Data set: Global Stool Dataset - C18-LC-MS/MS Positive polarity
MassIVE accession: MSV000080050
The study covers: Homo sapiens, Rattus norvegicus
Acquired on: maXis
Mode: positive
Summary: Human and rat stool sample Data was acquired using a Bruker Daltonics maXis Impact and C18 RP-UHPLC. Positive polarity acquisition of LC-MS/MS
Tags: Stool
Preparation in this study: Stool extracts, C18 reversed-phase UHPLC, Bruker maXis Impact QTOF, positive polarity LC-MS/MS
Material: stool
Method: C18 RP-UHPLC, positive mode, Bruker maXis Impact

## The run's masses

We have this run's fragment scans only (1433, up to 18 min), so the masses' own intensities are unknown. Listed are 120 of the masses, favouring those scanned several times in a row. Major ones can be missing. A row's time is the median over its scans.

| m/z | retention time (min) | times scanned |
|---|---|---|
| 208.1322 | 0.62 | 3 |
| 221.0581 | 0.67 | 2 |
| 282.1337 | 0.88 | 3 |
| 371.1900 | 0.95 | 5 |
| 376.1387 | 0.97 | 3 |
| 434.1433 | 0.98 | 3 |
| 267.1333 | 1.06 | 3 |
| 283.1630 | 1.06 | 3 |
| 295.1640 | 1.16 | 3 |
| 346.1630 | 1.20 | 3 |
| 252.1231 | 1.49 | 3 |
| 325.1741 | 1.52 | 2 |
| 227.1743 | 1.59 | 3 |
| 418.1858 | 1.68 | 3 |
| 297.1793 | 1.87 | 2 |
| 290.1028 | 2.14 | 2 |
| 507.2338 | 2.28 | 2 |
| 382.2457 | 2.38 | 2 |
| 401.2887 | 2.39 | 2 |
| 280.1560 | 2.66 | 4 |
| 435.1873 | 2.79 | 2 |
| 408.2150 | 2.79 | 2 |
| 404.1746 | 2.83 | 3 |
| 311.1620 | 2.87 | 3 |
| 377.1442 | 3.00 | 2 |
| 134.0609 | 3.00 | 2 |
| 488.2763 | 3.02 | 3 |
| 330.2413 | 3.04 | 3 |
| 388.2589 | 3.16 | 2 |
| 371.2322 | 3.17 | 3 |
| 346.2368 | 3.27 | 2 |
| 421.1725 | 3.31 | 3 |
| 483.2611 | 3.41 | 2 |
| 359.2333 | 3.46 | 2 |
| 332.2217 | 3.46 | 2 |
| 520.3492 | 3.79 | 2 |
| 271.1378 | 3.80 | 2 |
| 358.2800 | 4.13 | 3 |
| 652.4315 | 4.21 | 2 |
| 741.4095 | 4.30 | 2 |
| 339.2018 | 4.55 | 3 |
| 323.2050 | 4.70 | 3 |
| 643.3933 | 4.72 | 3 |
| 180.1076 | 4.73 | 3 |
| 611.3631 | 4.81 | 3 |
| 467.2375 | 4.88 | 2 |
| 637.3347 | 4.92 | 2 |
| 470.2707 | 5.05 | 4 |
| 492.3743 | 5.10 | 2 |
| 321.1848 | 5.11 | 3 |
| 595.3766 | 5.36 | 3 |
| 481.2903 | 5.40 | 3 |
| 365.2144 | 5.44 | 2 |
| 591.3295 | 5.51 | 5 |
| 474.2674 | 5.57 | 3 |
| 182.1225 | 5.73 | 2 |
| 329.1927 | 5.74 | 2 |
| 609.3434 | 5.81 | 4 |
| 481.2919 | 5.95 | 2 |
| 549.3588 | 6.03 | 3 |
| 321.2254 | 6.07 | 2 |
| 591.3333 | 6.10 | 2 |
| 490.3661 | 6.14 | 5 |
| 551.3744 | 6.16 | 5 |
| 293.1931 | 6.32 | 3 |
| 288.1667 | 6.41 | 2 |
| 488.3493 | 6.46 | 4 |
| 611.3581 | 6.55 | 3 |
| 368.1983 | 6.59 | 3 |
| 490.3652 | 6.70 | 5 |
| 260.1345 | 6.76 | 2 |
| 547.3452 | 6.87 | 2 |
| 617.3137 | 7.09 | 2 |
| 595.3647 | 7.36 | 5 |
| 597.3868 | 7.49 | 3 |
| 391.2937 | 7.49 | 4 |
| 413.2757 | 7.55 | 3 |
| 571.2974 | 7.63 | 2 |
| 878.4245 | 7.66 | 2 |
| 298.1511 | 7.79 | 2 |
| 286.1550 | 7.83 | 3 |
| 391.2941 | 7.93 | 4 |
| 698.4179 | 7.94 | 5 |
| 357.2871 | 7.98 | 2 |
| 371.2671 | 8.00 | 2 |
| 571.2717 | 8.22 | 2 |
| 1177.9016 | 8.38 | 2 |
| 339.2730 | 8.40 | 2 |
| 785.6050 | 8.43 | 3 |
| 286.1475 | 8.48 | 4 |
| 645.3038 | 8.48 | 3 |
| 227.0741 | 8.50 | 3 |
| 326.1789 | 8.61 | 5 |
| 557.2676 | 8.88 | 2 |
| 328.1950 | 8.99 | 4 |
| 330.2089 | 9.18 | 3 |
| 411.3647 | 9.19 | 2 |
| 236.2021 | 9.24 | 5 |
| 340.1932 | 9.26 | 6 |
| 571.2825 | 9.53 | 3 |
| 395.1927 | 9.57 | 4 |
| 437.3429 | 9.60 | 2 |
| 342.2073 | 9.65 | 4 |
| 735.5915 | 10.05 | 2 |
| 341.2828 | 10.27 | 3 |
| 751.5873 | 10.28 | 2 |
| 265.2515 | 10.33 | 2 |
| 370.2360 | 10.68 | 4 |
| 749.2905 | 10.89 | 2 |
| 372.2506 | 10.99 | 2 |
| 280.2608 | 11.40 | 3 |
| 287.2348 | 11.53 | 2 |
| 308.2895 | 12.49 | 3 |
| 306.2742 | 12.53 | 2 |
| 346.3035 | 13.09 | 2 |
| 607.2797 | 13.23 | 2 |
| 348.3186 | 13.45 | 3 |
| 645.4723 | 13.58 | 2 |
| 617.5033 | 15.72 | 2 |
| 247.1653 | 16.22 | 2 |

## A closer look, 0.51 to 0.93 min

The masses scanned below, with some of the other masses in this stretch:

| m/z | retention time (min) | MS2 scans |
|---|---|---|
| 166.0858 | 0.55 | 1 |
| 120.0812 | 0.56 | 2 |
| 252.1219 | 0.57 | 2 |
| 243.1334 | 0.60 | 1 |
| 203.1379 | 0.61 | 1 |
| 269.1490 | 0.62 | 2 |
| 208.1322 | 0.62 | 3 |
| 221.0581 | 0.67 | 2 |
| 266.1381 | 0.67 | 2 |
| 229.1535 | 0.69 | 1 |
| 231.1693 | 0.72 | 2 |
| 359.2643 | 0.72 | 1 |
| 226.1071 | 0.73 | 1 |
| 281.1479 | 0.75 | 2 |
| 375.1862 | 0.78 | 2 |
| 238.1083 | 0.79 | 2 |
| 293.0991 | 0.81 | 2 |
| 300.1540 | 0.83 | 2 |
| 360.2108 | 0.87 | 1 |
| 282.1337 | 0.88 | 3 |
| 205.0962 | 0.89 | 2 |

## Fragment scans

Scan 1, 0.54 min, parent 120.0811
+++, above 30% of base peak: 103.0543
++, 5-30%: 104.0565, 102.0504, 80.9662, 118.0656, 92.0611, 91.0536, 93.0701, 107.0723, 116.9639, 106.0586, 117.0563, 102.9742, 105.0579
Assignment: Ion formula C8H10N+; adduct and structure open.
Fragment ions: 91.0536: C7H7+ loss of CH3N; 93.0701: C7H9+ loss of HCN; 103.0543: C8H7+ loss of NH3

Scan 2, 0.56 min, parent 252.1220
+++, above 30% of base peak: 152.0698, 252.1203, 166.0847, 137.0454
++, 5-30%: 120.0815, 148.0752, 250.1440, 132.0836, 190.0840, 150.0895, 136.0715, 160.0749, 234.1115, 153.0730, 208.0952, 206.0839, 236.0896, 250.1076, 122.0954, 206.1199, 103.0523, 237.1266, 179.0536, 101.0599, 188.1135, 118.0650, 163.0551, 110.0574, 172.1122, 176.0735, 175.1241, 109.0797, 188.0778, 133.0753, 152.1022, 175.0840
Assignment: Ion formula C13H18NO4+; adduct and structure open.
Fragment ions: 101.0599: C5H9O2+ loss of C8H9NO2; 118.0650: C8H8N+ loss of C5H10O4; 120.0815: C8H10N+ loss of C5H8O4; 122.0954: C8H12N+ loss of C5H6O4; 148.0752: C9H10NO+ loss of C4H8O3; 152.0698: C8H10NO2+ loss of C5H8O2; 160.0749: C10H10NO+ loss of C3H8O3; 163.0551: C13H7+; 166.0847: C9H12NO2+ loss of C4H6O2; 172.1122: C12H14N+ loss of CH4O4; 208.0952: C11H14NO3+ loss of C2H4O; 234.1115: C13H16NO3+ loss of H2O; 236.0896: C12H14NO4+ loss of CH4; 252.1203: C13H18NO4+ precursor

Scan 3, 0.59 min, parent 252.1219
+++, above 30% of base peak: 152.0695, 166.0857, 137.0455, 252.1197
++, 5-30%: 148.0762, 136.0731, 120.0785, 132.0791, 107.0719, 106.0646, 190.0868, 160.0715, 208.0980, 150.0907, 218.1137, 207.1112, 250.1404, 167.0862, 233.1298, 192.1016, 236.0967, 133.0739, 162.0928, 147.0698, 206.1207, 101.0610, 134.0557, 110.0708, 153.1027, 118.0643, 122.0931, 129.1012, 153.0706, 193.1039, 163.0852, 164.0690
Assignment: Ion formula C13H18NO4+; adduct and structure open.
Fragment ions: 106.0646: C7H8N+ loss of C6H10O4; 118.0643: C8H8N+ loss of C5H10O4; 132.0791: C9H10N+ loss of C4H8O4; 148.0762: C9H10NO+ loss of C4H8O3; 150.0907: C9H12NO+ loss of C4H6O3; 152.0695: C8H10NO2+ loss of C5H8O2; 164.0690: C9H10NO2+ loss of C4H8O2; 166.0857: C9H12NO2+ loss of C4H6O2; 190.0868: C11H12NO2+ loss of C2H6O2; 192.1016: C11H14NO2+ loss of C2H4O2; 208.0980: C11H14NO3+ loss of C2H4O; 252.1197: C13H18NO4+ precursor

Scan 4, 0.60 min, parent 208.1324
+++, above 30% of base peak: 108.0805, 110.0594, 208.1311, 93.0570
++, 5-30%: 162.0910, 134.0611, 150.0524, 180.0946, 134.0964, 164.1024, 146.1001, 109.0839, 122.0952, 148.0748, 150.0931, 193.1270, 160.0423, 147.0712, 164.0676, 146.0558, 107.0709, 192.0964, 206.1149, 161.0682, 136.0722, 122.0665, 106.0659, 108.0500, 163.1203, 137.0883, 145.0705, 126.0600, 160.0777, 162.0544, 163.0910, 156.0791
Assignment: Ion formula C12H18NO2+; adduct and structure open. Much of the strong signal is not assigned to this ion.

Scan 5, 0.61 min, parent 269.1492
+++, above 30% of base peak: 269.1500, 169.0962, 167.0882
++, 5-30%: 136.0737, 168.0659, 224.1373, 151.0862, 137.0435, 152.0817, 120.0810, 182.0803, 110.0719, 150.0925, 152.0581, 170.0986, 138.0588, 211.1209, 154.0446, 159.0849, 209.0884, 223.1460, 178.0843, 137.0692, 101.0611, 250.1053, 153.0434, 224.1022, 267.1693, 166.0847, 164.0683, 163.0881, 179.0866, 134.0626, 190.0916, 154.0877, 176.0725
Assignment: Ion formula probably C13H21N2O4+.

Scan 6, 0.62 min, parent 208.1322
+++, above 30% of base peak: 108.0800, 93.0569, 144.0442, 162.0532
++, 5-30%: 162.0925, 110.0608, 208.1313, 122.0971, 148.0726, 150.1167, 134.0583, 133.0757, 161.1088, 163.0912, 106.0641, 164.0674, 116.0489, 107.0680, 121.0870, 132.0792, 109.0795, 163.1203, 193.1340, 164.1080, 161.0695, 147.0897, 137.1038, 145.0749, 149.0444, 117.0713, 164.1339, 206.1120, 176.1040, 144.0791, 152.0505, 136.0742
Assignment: Ion formula probably C12H18NO2+.

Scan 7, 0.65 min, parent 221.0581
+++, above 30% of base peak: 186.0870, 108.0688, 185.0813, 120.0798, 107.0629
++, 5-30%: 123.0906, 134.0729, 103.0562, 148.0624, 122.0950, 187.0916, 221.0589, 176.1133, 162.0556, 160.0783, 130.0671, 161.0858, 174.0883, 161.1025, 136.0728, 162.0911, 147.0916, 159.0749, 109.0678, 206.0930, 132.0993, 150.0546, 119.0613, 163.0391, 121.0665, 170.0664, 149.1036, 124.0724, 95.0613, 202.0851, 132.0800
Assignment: Ion formula probably C10H10ClN4+. A better scan would help confirm this. Much of the strong signal is not assigned to this ion.

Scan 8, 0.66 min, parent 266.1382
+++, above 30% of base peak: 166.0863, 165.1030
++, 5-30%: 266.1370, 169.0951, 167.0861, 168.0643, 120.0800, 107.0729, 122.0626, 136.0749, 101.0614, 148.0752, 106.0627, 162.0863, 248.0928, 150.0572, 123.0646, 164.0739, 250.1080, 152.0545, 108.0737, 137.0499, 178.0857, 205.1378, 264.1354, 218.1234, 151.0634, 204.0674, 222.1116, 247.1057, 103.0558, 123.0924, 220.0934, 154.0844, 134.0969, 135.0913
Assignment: Ion formula probably C14H20NO4+.
Fragment ions: 120.0800: C8H10N+ loss of C6H10O4; 123.0646: C4H11O4+ loss of C10H9N; 134.0969: C9H12N+ loss of C5H8O4; 136.0749: C8H10NO+ loss of C6H10O3; 148.0752: C9H10NO+ loss of C5H10O3; 166.0863: C9H12NO2+ loss of C5H8O2; 167.0861: C13H11+; 168.0643: C8H10NO3+ loss of C6H10O; 178.0857: C10H12NO2+ loss of C4H8O2; 222.1116: C12H16NO3+ loss of C2H4O; 250.1080: C13H16NO4+ loss of CH4

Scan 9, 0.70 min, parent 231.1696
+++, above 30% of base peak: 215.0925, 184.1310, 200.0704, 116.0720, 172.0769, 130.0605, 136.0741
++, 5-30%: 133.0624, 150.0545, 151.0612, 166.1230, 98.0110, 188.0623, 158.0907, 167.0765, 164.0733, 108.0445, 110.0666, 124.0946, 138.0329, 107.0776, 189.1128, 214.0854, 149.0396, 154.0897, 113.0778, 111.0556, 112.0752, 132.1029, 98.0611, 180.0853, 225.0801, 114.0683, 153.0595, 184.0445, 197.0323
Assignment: Ion formula probably C11H23N2O3+. A better scan would help confirm this. Much of the strong signal is not assigned to this ion.

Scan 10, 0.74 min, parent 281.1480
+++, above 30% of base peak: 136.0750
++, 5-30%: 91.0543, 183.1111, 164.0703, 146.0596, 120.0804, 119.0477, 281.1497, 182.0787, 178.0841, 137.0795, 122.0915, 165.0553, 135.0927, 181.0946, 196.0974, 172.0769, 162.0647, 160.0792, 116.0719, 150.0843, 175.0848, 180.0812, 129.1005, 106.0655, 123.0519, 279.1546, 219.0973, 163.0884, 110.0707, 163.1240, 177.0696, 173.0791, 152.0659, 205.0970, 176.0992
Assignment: Ion formula probably C14H21N2O4+.
Fragment ions: 91.0543: C7H7+ loss of C7H14N2O4; 106.0655: C7H8N+ loss of C7H13NO4; 119.0477: C8H7O+ loss of C6H14N2O3; 120.0804: C8H10N+ loss of C6H11NO4; 129.1005: C6H13N2O+ loss of C8H8O3; 135.0927: C8H11N2+ loss of C6H10O4; 136.0750: C8H10NO+ loss of C6H11NO3; 146.0596: C9H8NO+ loss of C5H13NO3; 164.0703: C9H10NO2+ loss of C5H11NO2; 165.0553: C9H9O3+ loss of C5H12N2O; 173.0791: C8H13O4+ loss of C6H8N2; 175.0848: C10H11N2O+ loss of C4H10O3; 180.0812: C13H10N+; 183.1111: C9H15N2O2+ loss of C5H6O2; 196.0974: C10H14NO3+ loss of C4H7NO; 205.0970: C11H13N2O2+ loss of C3H8O2; 281.1497: C14H21N2O4+ precursor

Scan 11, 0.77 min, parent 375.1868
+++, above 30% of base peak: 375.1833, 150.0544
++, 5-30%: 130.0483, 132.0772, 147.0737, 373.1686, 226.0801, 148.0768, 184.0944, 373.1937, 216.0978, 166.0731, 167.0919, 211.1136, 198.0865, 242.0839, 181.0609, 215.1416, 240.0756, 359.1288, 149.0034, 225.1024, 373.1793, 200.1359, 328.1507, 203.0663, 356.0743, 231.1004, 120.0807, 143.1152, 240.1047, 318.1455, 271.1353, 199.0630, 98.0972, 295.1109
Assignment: Likely formula C15H26N4O7 ([M+H]+, ion C15H27N4O7+). A better scan would help confirm this.
Ranked candidates for C15H26N4O7 [M+H]+: Asn-Glu-Leu, CC(C)CC(NC(=O)C(CCC(=O)O)NC(=O)C(N)CC(N)=O)C(=O)O, p=0.11; Asn-Glu-Ile, CCC(C)C(NC(=O)C(CCC(=O)O)NC(=O)C(N)CC(N)=O)C(=O)O, p=0.07; none of these, p=0.82
Fragment ions: 98.0972: C6H12N+; 120.0807: C8H10N+; 132.0772: C4H10N3O2+; 150.0544: C8H8NO2+; 181.0609: C8H9N2O3+ loss of C7H18N2O4; 198.0865: C8H12N3O3+ loss of C7H15NO4; 203.0663: C7H11N2O5+ loss of C8H16N2O2; 216.0978: C8H14N3O4+ loss of C7H13NO3; 225.1024: C14H13N2O+; 226.0801: C9H12N3O4+ loss of C6H15NO3; 328.1507: C14H22N3O6+ loss of CH5NO

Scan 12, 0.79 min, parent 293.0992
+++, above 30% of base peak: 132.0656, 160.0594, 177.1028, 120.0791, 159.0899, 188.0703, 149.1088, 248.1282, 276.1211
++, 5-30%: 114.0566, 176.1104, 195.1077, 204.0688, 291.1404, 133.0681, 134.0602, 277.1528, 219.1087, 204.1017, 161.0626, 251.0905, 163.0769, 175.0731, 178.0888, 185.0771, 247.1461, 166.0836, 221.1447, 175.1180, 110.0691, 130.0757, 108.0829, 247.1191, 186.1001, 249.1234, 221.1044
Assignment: Tentatively EDTA, O=C(O)CN(CCN(CC(=O)O)CC(=O)O)CC(=O)O (C10H16N2O8, [M+H]+). Much of the strong signal is not assigned to this ion.

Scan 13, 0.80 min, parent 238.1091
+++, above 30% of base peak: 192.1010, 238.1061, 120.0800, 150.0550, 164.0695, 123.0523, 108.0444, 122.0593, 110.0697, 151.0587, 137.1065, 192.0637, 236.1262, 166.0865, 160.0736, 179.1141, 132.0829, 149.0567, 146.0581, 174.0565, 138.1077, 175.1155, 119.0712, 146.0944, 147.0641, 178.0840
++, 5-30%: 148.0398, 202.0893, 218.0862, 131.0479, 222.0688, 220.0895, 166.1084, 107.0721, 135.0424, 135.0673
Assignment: Likely formula C12H15NO4 ([M+H]+, ion C12H16NO4+). A better scan would help confirm this.
Ranked candidates for C12H15NO4 [M+H]+: Ethopabate, CCOc1cc(NC(C)=O)ccc1C(=O)OC, p=0.08; CCOC(=O)C1C=C(C#N)OC2OCCCC21, p=0.05; none of these, p=0.87
Fragment ions: 108.0444: C6H6NO+ loss of C6H10O3; 119.0712: C5H11O3+ loss of C7H5NO; 120.0800: C8H10N+ loss of C4H6O4; 122.0593: C7H8NO+ loss of C5H8O3; 131.0479: C9H7O+ loss of C3H9NO3; 135.0424: C8H7O2+ loss of C4H9NO2; 147.0641: C6H11O4+ loss of C6H5N; 148.0398: C8H6NO2+ loss of C4H10O2; 150.0550: C8H8NO2+ loss of C4H8O2; 164.0695: C9H10NO2+ loss of C3H6O2; 166.0865: C9H12NO2+ loss of C3H4O2; 192.0637: C10H10NO3+ loss of C2H6O; 192.1010: C11H14NO2+ loss of CH2O2; 238.1061: C12H16NO4+ precursor

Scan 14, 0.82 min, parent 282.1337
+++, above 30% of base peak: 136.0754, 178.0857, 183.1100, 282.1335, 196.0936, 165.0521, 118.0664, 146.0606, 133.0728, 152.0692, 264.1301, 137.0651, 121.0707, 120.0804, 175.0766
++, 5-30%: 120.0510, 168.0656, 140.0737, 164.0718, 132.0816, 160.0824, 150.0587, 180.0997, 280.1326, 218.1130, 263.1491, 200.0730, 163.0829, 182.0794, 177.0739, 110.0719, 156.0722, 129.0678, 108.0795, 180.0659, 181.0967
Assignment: Likely formula C14H19NO5 ([M+H]+, ion C14H20NO5+).

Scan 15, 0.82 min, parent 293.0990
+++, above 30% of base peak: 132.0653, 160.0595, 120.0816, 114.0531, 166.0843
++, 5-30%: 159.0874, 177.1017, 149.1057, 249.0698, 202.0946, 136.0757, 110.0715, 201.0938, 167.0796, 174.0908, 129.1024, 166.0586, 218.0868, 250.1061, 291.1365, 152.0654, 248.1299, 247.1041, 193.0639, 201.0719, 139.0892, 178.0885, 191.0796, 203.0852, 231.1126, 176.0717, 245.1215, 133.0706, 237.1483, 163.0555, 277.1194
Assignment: Tentatively EDTA, O=C(O)CN(CCN(CC(=O)O)CC(=O)O)CC(=O)O (C10H16N2O8, [M+H]+).
Ranked candidates for C10H16N2O8 [M+H]+: EDTA, O=C(O)CN(CCN(CC(=O)O)CC(=O)O)CC(=O)O, p=0.58; none of these, p=0.42
Fragment ions: 120.0816: C8H10N+ loss of C2H7NO8; 129.1024: C6H13N2O+ loss of C4H4O7; 132.0653: C5H10NO3+ loss of C5H7NO5; 136.0757: C8H10NO+ loss of C2H7NO7; 160.0595: C6H10NO4+ loss of C4H7NO4; 201.0719: C4H13N2O7+ loss of C6H4O; 249.0698: C8H13N2O7+ loss of C2H4O

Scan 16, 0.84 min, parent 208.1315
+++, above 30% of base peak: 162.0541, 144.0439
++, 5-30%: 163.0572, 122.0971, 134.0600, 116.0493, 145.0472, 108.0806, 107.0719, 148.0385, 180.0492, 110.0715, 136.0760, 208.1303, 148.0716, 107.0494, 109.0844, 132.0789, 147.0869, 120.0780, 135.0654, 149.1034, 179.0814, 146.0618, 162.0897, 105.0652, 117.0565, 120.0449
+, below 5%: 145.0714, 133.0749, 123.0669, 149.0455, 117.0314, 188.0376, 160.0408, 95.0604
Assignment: Ion formula C12H18NO2+; adduct and structure open. Much of the strong signal is not assigned to this ion.

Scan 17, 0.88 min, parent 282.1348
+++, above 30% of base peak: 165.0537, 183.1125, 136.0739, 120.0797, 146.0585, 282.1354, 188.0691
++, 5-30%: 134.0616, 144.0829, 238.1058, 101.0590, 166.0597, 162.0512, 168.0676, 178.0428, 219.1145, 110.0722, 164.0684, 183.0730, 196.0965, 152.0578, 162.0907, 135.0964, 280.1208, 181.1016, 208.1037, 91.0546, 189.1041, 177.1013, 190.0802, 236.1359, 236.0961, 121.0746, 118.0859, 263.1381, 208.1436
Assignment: Ion formula probably C14H20NO5+. A better scan would help confirm this.

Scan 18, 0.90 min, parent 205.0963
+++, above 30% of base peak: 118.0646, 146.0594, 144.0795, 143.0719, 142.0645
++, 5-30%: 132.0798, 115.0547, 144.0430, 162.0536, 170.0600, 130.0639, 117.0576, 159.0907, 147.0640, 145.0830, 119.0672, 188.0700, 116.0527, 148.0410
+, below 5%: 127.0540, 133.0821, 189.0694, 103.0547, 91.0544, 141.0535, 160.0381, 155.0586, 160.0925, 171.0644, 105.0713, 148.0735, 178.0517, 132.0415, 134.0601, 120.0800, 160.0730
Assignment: Tentative: Tryptophan (C11H12N2O2, [M+H]+), NC(Cc1c[nH]c2ccccc12)C(=O)O, or a close isomer.
Fragment ions: 91.0544: C7H7+ loss of C4H6N2O2; 115.0547: C9H7+ loss of C2H6N2O2; 118.0646: C8H8N+ loss of C3H5NO2; 127.0540: C10H7+ loss of CH6N2O2; 130.0639: C9H8N+ loss of C2H5NO2; 132.0798: C9H10N+ loss of C2H3NO2; 142.0645: C10H8N+ loss of CH5NO2; 144.0795: C10H10N+ loss of CH3NO2; 146.0594: C9H8NO+ loss of C2H5NO; 159.0907: C10H11N2+ loss of CH2O2; 170.0600: C11H8NO+ loss of H2O + NH3; 188.0700: C11H10NO2+ loss of NH3

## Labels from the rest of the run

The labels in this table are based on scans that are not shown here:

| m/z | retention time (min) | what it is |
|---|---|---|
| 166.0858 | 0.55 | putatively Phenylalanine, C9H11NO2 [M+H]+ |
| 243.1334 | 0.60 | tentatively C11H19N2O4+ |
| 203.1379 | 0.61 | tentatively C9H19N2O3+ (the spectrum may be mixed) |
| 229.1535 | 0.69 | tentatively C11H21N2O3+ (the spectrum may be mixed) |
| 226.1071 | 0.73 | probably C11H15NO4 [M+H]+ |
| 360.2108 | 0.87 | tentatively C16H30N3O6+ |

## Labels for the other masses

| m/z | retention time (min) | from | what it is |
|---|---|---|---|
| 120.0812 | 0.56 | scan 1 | C8H10N+ |
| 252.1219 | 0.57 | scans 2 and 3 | C13H18NO4+ |
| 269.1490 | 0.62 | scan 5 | tentatively C13H21N2O4+ |
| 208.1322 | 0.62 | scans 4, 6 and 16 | probably C12H18NO2+ (the spectrum may be mixed) |
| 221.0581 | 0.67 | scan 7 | tentatively C10H10ClN4+ (the spectrum may be mixed) |
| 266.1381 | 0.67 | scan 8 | tentatively C14H20NO4+ |
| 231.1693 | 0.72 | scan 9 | tentatively C11H23N2O3+ (the spectrum may be mixed) |
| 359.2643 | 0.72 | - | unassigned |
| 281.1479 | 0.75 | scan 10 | tentatively C14H21N2O4+ |
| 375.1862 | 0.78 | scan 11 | probably C15H26N4O7 [M+H]+ |
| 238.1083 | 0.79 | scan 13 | probably C12H15NO4 [M+H]+ |
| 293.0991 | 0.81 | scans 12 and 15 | tentatively EDTA, C10H16N2O8 [M+H]+ (the spectrum may be mixed), usually a lab contaminant |
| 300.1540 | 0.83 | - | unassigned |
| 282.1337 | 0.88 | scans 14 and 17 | probably C14H19NO5 [M+H]+ |
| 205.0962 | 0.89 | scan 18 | tentatively Tryptophan or an isomer, C11H12N2O2 [M+H]+ |